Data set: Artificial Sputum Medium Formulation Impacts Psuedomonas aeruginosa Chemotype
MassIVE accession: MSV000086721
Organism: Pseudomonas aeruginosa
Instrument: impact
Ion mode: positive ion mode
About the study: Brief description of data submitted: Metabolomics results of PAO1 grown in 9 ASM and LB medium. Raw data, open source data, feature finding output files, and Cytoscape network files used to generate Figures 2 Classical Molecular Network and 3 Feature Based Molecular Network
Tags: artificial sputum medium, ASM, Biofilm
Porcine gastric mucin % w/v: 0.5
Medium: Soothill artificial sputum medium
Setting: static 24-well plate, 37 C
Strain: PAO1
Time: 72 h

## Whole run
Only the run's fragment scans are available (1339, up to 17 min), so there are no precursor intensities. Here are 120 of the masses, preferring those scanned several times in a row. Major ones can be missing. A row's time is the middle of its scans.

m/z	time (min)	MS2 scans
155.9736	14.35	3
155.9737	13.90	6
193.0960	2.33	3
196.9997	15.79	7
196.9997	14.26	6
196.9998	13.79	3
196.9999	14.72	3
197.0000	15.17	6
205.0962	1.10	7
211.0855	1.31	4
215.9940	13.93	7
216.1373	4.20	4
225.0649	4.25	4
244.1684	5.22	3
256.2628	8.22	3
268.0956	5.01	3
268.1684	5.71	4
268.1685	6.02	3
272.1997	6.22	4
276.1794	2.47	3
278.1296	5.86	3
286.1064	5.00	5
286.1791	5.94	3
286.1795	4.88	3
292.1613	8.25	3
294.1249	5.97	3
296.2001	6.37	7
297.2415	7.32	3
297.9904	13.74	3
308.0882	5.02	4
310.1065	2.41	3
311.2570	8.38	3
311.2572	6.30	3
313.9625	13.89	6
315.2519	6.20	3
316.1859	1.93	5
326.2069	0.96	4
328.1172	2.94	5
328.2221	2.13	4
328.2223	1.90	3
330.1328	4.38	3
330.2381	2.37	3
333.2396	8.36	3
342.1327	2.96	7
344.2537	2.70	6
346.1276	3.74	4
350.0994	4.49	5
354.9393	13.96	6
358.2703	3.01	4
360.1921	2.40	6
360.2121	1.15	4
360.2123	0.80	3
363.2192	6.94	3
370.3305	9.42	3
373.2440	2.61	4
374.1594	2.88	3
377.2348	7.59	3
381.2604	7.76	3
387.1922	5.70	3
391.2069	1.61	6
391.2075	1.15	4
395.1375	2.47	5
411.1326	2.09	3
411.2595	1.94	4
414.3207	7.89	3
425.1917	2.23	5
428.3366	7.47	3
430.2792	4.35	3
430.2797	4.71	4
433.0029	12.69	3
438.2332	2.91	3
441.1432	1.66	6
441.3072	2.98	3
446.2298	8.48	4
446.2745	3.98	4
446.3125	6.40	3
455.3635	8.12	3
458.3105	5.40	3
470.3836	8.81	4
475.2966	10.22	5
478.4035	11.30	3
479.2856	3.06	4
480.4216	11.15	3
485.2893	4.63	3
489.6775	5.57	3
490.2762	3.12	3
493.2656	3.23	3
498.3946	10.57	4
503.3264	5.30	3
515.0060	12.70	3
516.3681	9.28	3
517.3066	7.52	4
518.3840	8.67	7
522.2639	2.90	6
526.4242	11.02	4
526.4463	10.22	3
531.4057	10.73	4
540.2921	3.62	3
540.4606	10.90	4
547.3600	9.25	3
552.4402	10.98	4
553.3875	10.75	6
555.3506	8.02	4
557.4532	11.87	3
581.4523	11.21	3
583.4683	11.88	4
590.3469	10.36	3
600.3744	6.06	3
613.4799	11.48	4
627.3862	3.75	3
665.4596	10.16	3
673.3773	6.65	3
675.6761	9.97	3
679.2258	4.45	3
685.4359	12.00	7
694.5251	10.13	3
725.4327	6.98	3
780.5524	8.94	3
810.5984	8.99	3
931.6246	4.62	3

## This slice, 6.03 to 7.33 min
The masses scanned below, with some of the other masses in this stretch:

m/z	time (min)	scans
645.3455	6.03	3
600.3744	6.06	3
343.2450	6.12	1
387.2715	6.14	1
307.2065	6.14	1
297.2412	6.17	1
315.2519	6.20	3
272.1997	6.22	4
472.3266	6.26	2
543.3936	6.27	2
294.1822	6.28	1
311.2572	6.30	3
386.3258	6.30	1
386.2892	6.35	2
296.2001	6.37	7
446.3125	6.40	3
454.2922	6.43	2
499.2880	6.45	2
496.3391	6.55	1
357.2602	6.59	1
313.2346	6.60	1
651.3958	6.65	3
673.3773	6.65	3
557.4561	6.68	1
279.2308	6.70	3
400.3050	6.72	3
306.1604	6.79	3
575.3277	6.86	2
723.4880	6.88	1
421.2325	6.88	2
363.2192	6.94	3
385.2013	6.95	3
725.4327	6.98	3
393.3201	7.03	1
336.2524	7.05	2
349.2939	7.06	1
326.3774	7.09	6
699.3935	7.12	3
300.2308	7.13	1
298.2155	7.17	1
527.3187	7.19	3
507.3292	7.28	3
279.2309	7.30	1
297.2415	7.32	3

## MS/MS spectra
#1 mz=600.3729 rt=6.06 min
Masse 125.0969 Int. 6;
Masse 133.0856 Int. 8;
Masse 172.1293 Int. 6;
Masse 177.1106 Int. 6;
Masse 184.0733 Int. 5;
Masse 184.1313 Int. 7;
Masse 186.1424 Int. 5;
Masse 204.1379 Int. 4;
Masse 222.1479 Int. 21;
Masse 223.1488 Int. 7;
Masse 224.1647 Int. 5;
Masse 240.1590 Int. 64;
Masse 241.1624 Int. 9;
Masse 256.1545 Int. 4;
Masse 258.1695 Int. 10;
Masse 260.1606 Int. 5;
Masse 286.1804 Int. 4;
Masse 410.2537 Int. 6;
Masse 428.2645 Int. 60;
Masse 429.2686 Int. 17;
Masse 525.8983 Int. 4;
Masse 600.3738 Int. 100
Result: Low-mass fragments fit 125.0969 C8H13O+.

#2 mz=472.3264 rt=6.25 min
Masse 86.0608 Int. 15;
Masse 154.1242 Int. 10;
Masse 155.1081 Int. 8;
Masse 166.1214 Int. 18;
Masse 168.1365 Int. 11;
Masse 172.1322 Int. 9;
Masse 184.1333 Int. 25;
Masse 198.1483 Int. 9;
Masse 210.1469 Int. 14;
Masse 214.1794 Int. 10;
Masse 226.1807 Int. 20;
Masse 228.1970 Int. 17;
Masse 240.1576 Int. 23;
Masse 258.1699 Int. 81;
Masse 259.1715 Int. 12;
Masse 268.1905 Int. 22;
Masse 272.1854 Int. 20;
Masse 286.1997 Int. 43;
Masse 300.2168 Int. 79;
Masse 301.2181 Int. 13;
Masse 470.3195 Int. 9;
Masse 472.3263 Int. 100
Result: Ranked ion formulas (unconfirmed): C25H46NO7+ 0.45. Low-mass fragments fit 86.0608 C4H8NO+.

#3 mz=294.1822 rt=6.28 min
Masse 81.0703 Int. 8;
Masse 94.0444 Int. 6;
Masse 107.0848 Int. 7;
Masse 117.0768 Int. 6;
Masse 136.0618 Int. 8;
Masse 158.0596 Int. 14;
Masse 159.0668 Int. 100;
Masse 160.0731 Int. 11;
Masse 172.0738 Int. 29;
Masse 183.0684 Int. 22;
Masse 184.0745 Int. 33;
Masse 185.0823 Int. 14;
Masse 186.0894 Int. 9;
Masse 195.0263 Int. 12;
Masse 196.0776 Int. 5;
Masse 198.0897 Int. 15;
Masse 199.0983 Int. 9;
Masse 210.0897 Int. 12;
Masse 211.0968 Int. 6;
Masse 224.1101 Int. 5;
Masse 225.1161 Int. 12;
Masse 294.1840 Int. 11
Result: Ranked ion formulas (unconfirmed): C20H24NO+ 0.42. Low-mass fragments fit 81.0703 C6H9+.

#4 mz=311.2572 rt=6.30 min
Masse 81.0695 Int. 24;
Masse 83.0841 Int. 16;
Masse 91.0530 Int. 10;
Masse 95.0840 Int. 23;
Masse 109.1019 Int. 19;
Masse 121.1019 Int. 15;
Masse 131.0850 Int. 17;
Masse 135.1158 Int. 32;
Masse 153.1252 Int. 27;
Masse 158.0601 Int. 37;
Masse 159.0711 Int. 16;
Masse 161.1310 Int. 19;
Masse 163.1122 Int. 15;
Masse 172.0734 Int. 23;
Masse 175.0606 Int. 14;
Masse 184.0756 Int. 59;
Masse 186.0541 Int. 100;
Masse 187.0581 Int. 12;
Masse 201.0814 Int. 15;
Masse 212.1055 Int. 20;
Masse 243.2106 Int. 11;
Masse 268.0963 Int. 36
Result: Low-mass fragments fit 121.1019 C9H13+, 109.1019 C8H13+, 83.0841 C6H11+, 81.0695 C6H9+.

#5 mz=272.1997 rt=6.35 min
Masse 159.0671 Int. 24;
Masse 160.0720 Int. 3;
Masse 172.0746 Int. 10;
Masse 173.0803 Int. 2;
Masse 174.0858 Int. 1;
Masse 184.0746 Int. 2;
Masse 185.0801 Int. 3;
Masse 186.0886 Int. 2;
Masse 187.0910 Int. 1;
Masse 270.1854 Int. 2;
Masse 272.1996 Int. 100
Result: [M+H]+ of C18H25NO; probably 2-Nonylquinolin-4(1h)-One, CCCCCCCCCc1cc(=O)c2ccccc2[nH]1 or a near isomer. Class: Quinolines and derivatives.
Peaks: 272.1996 = C18H26NO+ precursor; 172.0746 = C11H10NO+
Candidates for C18H25NO [M+H]+, with the chance of each: 0.33 2-Nonylquinolin-4(1h)-One, CCCCCCCCCc1cc(=O)c2ccccc2[nH]1; 0.04 3-methyl-2-octyl-1H-quinolin-4-one, CCCCCCCCc1[nH]c2ccccc2c(=O)c1C; 0.63 none of these

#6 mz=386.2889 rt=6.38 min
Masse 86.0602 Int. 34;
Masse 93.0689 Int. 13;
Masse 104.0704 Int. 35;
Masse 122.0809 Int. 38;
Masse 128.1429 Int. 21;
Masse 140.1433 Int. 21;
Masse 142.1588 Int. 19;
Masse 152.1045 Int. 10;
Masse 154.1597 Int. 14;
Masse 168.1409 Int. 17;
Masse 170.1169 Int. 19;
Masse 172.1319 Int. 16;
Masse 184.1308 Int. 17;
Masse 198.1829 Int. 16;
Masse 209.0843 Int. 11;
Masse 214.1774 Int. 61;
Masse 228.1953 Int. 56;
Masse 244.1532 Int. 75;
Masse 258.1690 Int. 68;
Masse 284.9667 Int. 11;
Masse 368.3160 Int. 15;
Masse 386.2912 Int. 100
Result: Ion formula probably C21H40NO5+.
Peaks: 386.2912 = C21H40NO5+ precursor; 258.1690 = C13H24NO4+; 244.1532 = C12H22NO4+; 228.1953 = C13H26NO2+; 214.1774 = C12H24NO2+; 198.1829 = C12H24NO+; 184.1308 = C10H18NO2+; 172.1319 = C9H18NO2+; 170.1169 = C9H16NO2+; 154.1597 = C10H20N+; 142.1588 = C9H20N+; 140.1433 = C9H18N+; 128.1429 = C8H18N+; 122.0809 = C4H12NO3+; 104.0704 = C4H10NO2+; 93.0689 = C7H9+; 86.0602 = C4H8NO+

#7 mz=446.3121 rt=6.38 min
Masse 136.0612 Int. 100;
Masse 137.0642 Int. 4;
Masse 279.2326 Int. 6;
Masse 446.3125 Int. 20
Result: Ion formula probably C24H40N5O3+.
Peaks: 446.3125 = C24H40N5O3+ precursor; 279.2326 = C18H31O2+; 136.0612 = C5H6N5+
Candidates for C24H39N5O3 [M+H]+, with the chance of each: 0.11 COC(=O)CCCCCCCCCCCCCCCCC(=O)Nc1ncnc2nc[nH]c12 (in silico); 0.89 none of these

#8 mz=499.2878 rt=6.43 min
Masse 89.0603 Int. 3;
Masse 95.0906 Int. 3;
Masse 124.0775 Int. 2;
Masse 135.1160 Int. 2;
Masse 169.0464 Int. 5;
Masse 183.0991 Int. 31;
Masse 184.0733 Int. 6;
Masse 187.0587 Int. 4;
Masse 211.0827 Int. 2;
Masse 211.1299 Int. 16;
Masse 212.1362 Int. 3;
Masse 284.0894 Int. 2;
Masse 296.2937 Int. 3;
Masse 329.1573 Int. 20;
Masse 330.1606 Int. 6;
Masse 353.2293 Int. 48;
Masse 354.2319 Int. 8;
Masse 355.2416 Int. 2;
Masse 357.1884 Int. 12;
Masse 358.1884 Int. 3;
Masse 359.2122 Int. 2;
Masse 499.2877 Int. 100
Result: [M+Na]+ of C24H44O9; a weak lead is CCCCCCCC(CC(=O)O)OC(=O)CC(CCCCC)OC1OC(C)C(O)C(O)C1O or something close to it. Class: Fatty Acyls.
Peaks: 499.2877 = C24H44NaO9+ precursor; 355.2416 = C18H36NaO5+; 353.2293 = C18H34NaO5+; 211.1299 = C10H20NaO3+; 187.0587 = C8H11O5+; 183.0991 = C8H16NaO3+; 169.0464 = C6H10NaO4+; 89.0603 = C4H9O2+
Candidates for C24H44O9 [M+Na]+, with the chance of each: 0.14 CCCCCCCC(CC(=O)O)OC(=O)CC(CCCCC)OC1OC(C)C(O)C(O)C1O; 0.05 CCCCCCCC(CC(=O)OC(CCCCC)CC(=O)O)OC1OC(C)C(O)C(O)C1O (in silico); 0.81 none of these

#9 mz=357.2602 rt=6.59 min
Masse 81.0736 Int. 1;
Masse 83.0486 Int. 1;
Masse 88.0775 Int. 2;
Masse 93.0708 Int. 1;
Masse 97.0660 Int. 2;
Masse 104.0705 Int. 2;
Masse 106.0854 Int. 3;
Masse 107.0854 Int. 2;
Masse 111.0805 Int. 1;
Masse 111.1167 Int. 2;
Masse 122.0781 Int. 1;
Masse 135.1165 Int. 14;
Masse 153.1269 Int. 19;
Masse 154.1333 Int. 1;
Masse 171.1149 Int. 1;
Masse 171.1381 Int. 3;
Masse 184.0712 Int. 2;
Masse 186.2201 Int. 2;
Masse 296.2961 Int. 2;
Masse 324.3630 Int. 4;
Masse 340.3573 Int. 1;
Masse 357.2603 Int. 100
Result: Ion C20H37O5+, likely [M+H]+ of C20H36O5; structure open. A better scan would help confirm this.
Peaks: 357.2603 = C20H37O5+ precursor; 171.1381 = C10H19O2+; 171.1149 = C13H15+; 153.1269 = C10H17O+; 135.1165 = C10H15+; 111.1167 = C8H15+; 111.0805 = C7H11O+; 107.0854 = C8H11+; 93.0708 = C7H9+; 83.0486 = C5H7O+

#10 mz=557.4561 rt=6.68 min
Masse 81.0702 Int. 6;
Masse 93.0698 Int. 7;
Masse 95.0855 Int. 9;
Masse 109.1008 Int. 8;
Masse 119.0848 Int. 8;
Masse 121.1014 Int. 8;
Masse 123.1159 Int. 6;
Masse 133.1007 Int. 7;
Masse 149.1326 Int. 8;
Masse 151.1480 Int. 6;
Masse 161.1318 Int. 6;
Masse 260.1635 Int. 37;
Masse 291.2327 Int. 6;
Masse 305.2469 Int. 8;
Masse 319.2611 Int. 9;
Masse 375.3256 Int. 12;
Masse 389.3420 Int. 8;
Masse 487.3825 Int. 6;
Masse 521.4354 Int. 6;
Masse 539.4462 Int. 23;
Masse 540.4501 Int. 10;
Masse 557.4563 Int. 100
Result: Ion formula probably C36H61O4+. A better scan would help confirm this.
Peaks: 557.4563 = C36H61O4+ precursor; 539.4462 = C36H59O3+; 521.4354 = C36H57O2+; 389.3420 = C26H45O2+; 375.3256 = C25H43O2+; 319.2611 = C21H35O2+; 305.2469 = C20H33O2+; 291.2327 = C19H31O2+; 161.1318 = C12H17+; 151.1480 = C11H19+; 149.1326 = C11H17+; 133.1007 = C10H13+; 123.1159 = C9H15+; 121.1014 = C9H13+; 119.0848 = C9H11+; 109.1008 = C8H13+; 95.0855 = C7H11+; 93.0698 = C7H9+; 81.0702 = C6H9+

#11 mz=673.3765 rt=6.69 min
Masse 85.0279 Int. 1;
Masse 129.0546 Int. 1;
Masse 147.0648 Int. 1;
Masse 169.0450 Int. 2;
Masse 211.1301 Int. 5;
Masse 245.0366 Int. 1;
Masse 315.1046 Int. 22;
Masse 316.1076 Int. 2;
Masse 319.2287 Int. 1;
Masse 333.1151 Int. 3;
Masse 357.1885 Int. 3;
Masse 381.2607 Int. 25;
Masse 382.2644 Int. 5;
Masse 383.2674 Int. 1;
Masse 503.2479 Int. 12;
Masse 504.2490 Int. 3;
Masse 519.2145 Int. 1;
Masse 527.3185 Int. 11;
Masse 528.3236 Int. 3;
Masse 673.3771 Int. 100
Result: [M+Na]+ of C32H58O13; a weak lead is Rha-Rha-C10-C10, CCCCCCCC(CC(=O)O)OC(=O)CC(CCCCCCC)OC1OC(C)C(O)C(O)C1OC1OC(C)C(O)C(O)C1O or something close to it. Class: Fatty Acyls.
Peaks: 673.3771 = C32H58NaO13+ precursor; 169.0450 = C6H10NaO4+; 129.0546 = C6H9O3+

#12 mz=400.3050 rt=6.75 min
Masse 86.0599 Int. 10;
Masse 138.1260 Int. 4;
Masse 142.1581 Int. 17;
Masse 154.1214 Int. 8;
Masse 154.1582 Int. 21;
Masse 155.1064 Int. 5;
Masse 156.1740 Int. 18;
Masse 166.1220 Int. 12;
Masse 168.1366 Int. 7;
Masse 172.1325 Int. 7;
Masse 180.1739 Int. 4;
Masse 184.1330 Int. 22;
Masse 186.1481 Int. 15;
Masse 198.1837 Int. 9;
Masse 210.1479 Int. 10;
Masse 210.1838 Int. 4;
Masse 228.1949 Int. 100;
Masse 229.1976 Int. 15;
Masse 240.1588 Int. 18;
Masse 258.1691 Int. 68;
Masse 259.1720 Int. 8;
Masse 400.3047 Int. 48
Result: Ranked ion formulas (unconfirmed): C22H42NO5+ 0.63. Assuming C22H42NO5+: peaks explained: 258.1691 C13H24NO4+, 240.1588 C13H22NO3+, 228.1949 C13H26NO2+, 210.1838 C13H24NO+, 210.1479 C12H20NO2+, 198.1837 C12H24NO+, 186.1481 C10H20NO2+, 184.1330 C10H18NO2+, 180.1739 C12H22N+, 172.1325 C9H18NO2+, 168.1366 C10H18NO+, 166.1220 C10H16NO+, 156.1740 C10H22N+, 155.1064 C9H15O2+, 154.1582 C10H20N+, 154.1214 C9H16NO+, 142.1581 C9H20N+, 138.1260 C9H16N+, 86.0599 C4H8NO+.

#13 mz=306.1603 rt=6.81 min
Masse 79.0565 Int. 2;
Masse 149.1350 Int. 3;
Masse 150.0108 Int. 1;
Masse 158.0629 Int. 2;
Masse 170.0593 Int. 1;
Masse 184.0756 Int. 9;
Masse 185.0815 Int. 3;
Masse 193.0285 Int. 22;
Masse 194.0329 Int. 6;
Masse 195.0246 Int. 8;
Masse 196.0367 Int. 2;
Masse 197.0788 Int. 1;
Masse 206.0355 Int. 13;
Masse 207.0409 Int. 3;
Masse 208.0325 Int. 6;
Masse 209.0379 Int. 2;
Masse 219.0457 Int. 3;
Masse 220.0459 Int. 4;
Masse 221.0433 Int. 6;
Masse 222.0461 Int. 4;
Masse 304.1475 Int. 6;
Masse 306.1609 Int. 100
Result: Ranked ion formulas (unconfirmed): C17H25NO2P+ 0.18.

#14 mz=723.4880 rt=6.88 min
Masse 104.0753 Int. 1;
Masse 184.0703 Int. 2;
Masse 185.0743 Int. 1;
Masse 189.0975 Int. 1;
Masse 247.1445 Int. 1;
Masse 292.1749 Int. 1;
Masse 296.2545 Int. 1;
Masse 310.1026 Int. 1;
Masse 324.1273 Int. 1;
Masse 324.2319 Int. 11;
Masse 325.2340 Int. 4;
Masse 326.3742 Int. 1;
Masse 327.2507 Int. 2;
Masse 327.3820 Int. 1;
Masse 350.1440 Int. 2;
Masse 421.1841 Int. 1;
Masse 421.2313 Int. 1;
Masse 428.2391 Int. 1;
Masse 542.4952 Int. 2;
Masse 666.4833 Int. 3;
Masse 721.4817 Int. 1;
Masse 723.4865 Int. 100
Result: Ion formula probably C39H73NaO8P+. Another ion of the same compound would help confirm this.

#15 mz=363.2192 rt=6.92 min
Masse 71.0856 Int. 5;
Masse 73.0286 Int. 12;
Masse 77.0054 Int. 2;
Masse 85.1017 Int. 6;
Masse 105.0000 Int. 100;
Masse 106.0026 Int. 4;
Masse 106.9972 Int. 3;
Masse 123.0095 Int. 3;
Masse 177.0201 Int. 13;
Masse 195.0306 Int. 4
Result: Ranked ion formulas (unconfirmed): C18H35O5S+ 0.48. Low-mass fragments fit 85.1017 C6H13+, 73.0286 C3H5O2+.

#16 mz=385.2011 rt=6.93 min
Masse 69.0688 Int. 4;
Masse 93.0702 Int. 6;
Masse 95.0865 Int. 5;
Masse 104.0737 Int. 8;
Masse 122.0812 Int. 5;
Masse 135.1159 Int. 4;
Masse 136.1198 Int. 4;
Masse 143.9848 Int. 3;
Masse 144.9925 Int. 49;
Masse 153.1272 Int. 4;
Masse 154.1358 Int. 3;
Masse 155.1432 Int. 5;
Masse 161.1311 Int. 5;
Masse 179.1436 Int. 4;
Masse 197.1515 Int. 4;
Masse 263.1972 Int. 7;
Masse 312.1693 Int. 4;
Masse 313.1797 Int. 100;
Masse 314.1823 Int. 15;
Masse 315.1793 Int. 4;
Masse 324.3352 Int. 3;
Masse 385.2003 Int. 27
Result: Ion formula probably C18H34NaO5S+. A better scan would help confirm this.
Peaks: 385.2003 = C18H34NaO5S+ precursor; 161.1311 = C12H17+; 155.1432 = C10H19O+; 144.9925 = C3H6NaO3S+; 95.0865 = C7H11+; 93.0702 = C7H9+

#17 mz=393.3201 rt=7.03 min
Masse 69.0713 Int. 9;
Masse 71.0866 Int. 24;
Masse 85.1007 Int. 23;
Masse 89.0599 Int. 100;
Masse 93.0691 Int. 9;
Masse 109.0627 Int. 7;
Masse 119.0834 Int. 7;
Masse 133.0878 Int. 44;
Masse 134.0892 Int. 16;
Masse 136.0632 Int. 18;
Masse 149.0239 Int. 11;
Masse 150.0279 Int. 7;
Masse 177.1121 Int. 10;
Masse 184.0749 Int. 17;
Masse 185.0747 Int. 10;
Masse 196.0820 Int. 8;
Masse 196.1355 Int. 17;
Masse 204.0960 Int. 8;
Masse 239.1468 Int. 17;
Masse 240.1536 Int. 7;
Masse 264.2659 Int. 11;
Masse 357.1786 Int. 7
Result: Ion C21H45O6+, likely [M+H]+ of C21H44O6; structure open.
Peaks: 239.1468 = C10H23O6+; 93.0691 = C7H9+; 85.1007 = C6H13+; 71.0866 = C5H11+
Candidates for C21H44O6 [M+H]+, with the chance of each: 0.39 2-[2-[2-[2-(2-undecoxyethoxy)ethoxy]ethoxy]ethoxy]ethanol, CCCCCCCCCCCOCCOCCOCCOCCOCCO; 0.07 CCCCCCCC(C)CCOCCOCCOCCOCCOCCO; 0.05 3-[2-[2-(2-dodecoxyethoxy)ethoxy]ethoxy]propane-1,2-diol, CCCCCCCCCCCCOCCOCCOCCOCC(O)CO; 0.04 CCCCCCCCC(C)COCCOCCOCCOCCOCCO; 0.03 CCCCCCCCCC(C)OCCOCCOCCOCCOCCO; 0.42 none of these

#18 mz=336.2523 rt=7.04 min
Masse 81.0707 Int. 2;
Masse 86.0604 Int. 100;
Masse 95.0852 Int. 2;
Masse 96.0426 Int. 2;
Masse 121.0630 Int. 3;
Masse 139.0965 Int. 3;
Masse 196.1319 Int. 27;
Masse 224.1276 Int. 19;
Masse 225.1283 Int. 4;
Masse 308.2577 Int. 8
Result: Ion C20H34NO3+, likely [M+H]+ of C20H33NO3; structure open.
Peaks: 308.2577 = C19H34NO2+; 224.1276 = C12H18NO3+; 196.1319 = C11H18NO2+; 86.0604 = C4H8NO+
Candidates for C20H33NO3 [M+H]+, with the chance of each: 0.15 CN(C=O)CCOCCOc1ccc(C(C)(C)CC(C)(C)C)cc1 (in silico); 0.85 none of these

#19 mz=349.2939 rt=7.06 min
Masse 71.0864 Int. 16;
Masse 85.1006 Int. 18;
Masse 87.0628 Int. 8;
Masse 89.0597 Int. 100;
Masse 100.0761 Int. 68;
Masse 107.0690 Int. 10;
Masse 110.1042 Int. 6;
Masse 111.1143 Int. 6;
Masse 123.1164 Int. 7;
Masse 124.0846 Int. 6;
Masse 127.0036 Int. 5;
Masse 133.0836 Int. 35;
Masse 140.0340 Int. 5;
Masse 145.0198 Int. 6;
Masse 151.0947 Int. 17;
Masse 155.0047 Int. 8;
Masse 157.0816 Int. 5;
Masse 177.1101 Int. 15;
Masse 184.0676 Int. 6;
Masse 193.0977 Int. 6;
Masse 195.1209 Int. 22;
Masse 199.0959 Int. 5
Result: Ion formula probably C19H41O5+.
Peaks: 195.1209 = C8H19O5+; 151.0947 = C6H15O4+; 123.1164 = C9H15+; 107.0690 = C4H11O3+; 85.1006 = C6H13+; 71.0864 = C5H11+
Candidates for C19H40O5 [M+H]+, with the chance of each: 0.15 2-[2-[2-(2-undecoxyethoxy)ethoxy]ethoxy]ethanol, CCCCCCCCCCCOCCOCCOCCOCCO; 0.85 none of these

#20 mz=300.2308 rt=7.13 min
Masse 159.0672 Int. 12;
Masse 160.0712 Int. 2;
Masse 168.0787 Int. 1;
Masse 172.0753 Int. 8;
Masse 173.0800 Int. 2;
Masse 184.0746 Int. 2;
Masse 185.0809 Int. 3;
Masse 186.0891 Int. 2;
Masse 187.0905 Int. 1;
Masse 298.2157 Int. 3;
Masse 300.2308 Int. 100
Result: [M+H]+ of C20H29NO; a weak lead is 2-Undecyl-4(1H)-quinolinone, CCCCCCCCCCCc1cc(=O)c2ccccc2[nH]1 or something close to it. Class: Quinolines and derivatives.
Peaks: 300.2308 = C20H30NO+ precursor; 186.0891 = C12H12NO+; 172.0753 = C11H10NO+

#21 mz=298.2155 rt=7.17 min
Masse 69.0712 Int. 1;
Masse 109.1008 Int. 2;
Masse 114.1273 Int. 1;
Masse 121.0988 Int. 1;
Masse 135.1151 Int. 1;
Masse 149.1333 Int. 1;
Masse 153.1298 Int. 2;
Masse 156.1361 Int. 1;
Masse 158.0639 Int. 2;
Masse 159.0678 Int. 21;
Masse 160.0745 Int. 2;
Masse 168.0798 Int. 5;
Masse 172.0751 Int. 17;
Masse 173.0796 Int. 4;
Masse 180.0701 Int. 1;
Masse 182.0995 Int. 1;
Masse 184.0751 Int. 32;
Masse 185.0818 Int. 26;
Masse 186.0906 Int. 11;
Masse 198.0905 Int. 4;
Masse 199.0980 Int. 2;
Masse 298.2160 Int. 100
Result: Ranked ion formulas (unconfirmed): C20H28NO+ 0.86. The first would be C20H27NO as [M+H]+. Assuming C20H28NO+: fragments: 198.0905 C13H12NO+, 186.0906 C12H12NO+, 184.0751 C12H10NO+, 172.0751 C11H10NO+, 168.0798 C12H10N+, 160.0745 C10H10NO+, 114.1273 C7H16N+, 109.1008 C8H13+.

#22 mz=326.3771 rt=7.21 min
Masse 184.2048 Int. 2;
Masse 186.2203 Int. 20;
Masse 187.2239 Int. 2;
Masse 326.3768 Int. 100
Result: [M]+ of C22H48N; probably Didecyl-dimethylammonium, CCCCCCCCCC[N+](C)(C)CCCCCCCCCC or a near isomer. Class: Organonitrogen compounds.
Peaks: 326.3768 = C22H48N+ precursor; 186.2203 = C12H28N+; 184.2048 = C12H26N+

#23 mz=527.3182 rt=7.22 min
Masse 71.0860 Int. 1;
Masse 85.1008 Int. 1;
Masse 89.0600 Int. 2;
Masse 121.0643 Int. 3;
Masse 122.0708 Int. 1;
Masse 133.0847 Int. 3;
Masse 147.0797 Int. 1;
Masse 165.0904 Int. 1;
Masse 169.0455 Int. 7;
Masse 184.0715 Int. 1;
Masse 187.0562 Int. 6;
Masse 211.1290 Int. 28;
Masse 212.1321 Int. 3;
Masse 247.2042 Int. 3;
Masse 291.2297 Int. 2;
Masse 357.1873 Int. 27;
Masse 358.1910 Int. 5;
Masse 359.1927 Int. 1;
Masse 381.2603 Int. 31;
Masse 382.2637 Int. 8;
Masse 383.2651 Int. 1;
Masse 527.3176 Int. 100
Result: [M+Na]+ of C26H48O9; probably Rha-C10-C10, CCCCCCCC(CC(=O)O)OC(=O)CC(CCCCCCC)OC1OC(C)C(O)C(O)C1O or a near isomer. Class: Fatty Acyls.
Peaks: 527.3176 = C26H48NaO9+ precursor; 381.2603 = C20H38NaO5+; 211.1290 = C10H20NaO3+; 187.0562 = C6H12NaO5+; 169.0455 = C6H10NaO4+; 133.0847 = C6H13O3+; 121.0643 = C8H9O+; 89.0600 = C4H9O2+

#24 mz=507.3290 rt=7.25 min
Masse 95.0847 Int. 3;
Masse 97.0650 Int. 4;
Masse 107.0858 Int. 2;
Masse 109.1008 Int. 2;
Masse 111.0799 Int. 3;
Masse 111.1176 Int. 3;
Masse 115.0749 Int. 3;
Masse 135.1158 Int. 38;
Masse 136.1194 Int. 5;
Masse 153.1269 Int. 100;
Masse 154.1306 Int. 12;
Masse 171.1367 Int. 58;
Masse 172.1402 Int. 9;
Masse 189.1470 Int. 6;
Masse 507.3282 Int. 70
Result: Ranked ion formulas (unconfirmed): C29H47O7+ 0.57. The first would be C29H46O7 as [M+H]+. Assuming C29H47O7+: assigned ions: 189.1470 C10H21O3+, 171.1367 C10H19O2+, 153.1269 C10H17O+, 135.1158 C10H15+, 97.0650 C6H9O+.

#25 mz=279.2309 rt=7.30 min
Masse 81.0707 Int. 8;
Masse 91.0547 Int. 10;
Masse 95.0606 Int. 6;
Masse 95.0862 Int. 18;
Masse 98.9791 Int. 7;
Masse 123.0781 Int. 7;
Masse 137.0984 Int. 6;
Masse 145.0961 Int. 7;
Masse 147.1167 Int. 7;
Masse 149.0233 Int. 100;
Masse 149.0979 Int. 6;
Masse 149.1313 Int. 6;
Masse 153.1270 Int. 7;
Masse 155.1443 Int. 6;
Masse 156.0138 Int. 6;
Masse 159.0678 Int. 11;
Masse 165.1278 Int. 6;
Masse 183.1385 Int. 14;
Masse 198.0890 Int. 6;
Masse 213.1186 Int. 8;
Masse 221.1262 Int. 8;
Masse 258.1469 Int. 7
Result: Ion formula probably C18H31O2+. Some main peaks are unassigned, so the spectrum may be mixed.

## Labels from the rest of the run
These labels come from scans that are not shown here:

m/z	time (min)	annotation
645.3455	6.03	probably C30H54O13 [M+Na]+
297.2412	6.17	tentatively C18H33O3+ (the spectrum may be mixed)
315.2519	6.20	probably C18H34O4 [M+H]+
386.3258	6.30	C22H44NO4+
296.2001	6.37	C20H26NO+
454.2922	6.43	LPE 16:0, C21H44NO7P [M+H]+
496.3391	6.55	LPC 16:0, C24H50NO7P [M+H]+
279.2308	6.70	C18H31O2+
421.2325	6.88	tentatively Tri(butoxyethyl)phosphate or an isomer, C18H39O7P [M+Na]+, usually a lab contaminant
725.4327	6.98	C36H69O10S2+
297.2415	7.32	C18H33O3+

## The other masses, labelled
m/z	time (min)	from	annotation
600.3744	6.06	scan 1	unassigned
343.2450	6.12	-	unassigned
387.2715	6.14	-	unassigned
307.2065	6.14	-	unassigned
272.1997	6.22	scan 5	likely 2-Nonylquinolin-4(1h)-One or an isomer, C18H25NO [M+H]+
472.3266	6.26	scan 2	unassigned
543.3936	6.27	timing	probably [2M+H]+ of the molecule that gives 272.1997 (likely 2-Nonylquinolin-4(1h)-One or an isomer)
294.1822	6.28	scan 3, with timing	probably [M+Na]+ of the molecule that gives 272.1997 (likely 2-Nonylquinolin-4(1h)-One or an isomer)
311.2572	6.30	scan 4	unassigned
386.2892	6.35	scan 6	tentatively C21H40NO5+
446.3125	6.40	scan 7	tentatively C24H40N5O3+
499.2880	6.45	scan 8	tentatively CCCCCCCC(CC(=O)O)OC(=O)CC(CCCCC)OC1OC(C)C(O)C(O)C1O or an isomer, C24H44O9 [M+Na]+
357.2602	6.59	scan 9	probably C20H36O5 [M+H]+
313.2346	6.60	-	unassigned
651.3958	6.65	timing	probably [M+H]+ of the molecule that gives 673.3773 (tentatively Rha-Rha-C10-C10 or an isomer)
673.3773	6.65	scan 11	tentatively Rha-Rha-C10-C10 or an isomer, C32H58O13 [M+Na]+
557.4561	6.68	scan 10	tentatively C36H61O4+
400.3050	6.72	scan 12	unassigned
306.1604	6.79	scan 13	unassigned
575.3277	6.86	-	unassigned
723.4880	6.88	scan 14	tentatively C39H73NaO8P+
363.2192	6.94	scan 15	unassigned
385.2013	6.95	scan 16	tentatively C18H34NaO5S+
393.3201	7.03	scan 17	probably C21H44O6 [M+H]+
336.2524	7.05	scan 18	probably C20H33NO3 [M+H]+
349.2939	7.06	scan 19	tentatively C19H41O5+
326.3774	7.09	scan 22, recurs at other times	likely Didecyl-dimethylammonium or an isomer, C22H48N [M]+, usually a lab contaminant (perhaps background, or a peak's tail)
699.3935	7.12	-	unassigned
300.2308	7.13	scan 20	tentatively 2-Undecyl-4(1H)-quinolinone or an isomer, C20H29NO [M+H]+
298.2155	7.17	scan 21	unassigned
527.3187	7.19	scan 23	likely Rha-C10-C10 or an isomer, C26H48O9 [M+Na]+
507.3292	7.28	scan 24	unassigned
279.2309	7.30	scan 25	tentatively C18H31O2+ (the spectrum may be mixed)

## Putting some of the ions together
- At 6.22 min, 3 masses probably come from one molecule, likely 2-Nonylquinolin-4(1h)-One or an isomer (C18H25NO): 272.1997 [M+H]+, 294.1822 [M+Na]+ and 543.3936 [2M+H]+.
- At 6.65 min, 2 masses probably come from one molecule, tentatively Rha-Rha-C10-C10 or an isomer (C32H58O13): 673.3773 [M+Na]+ and 651.3958 [M+H]+.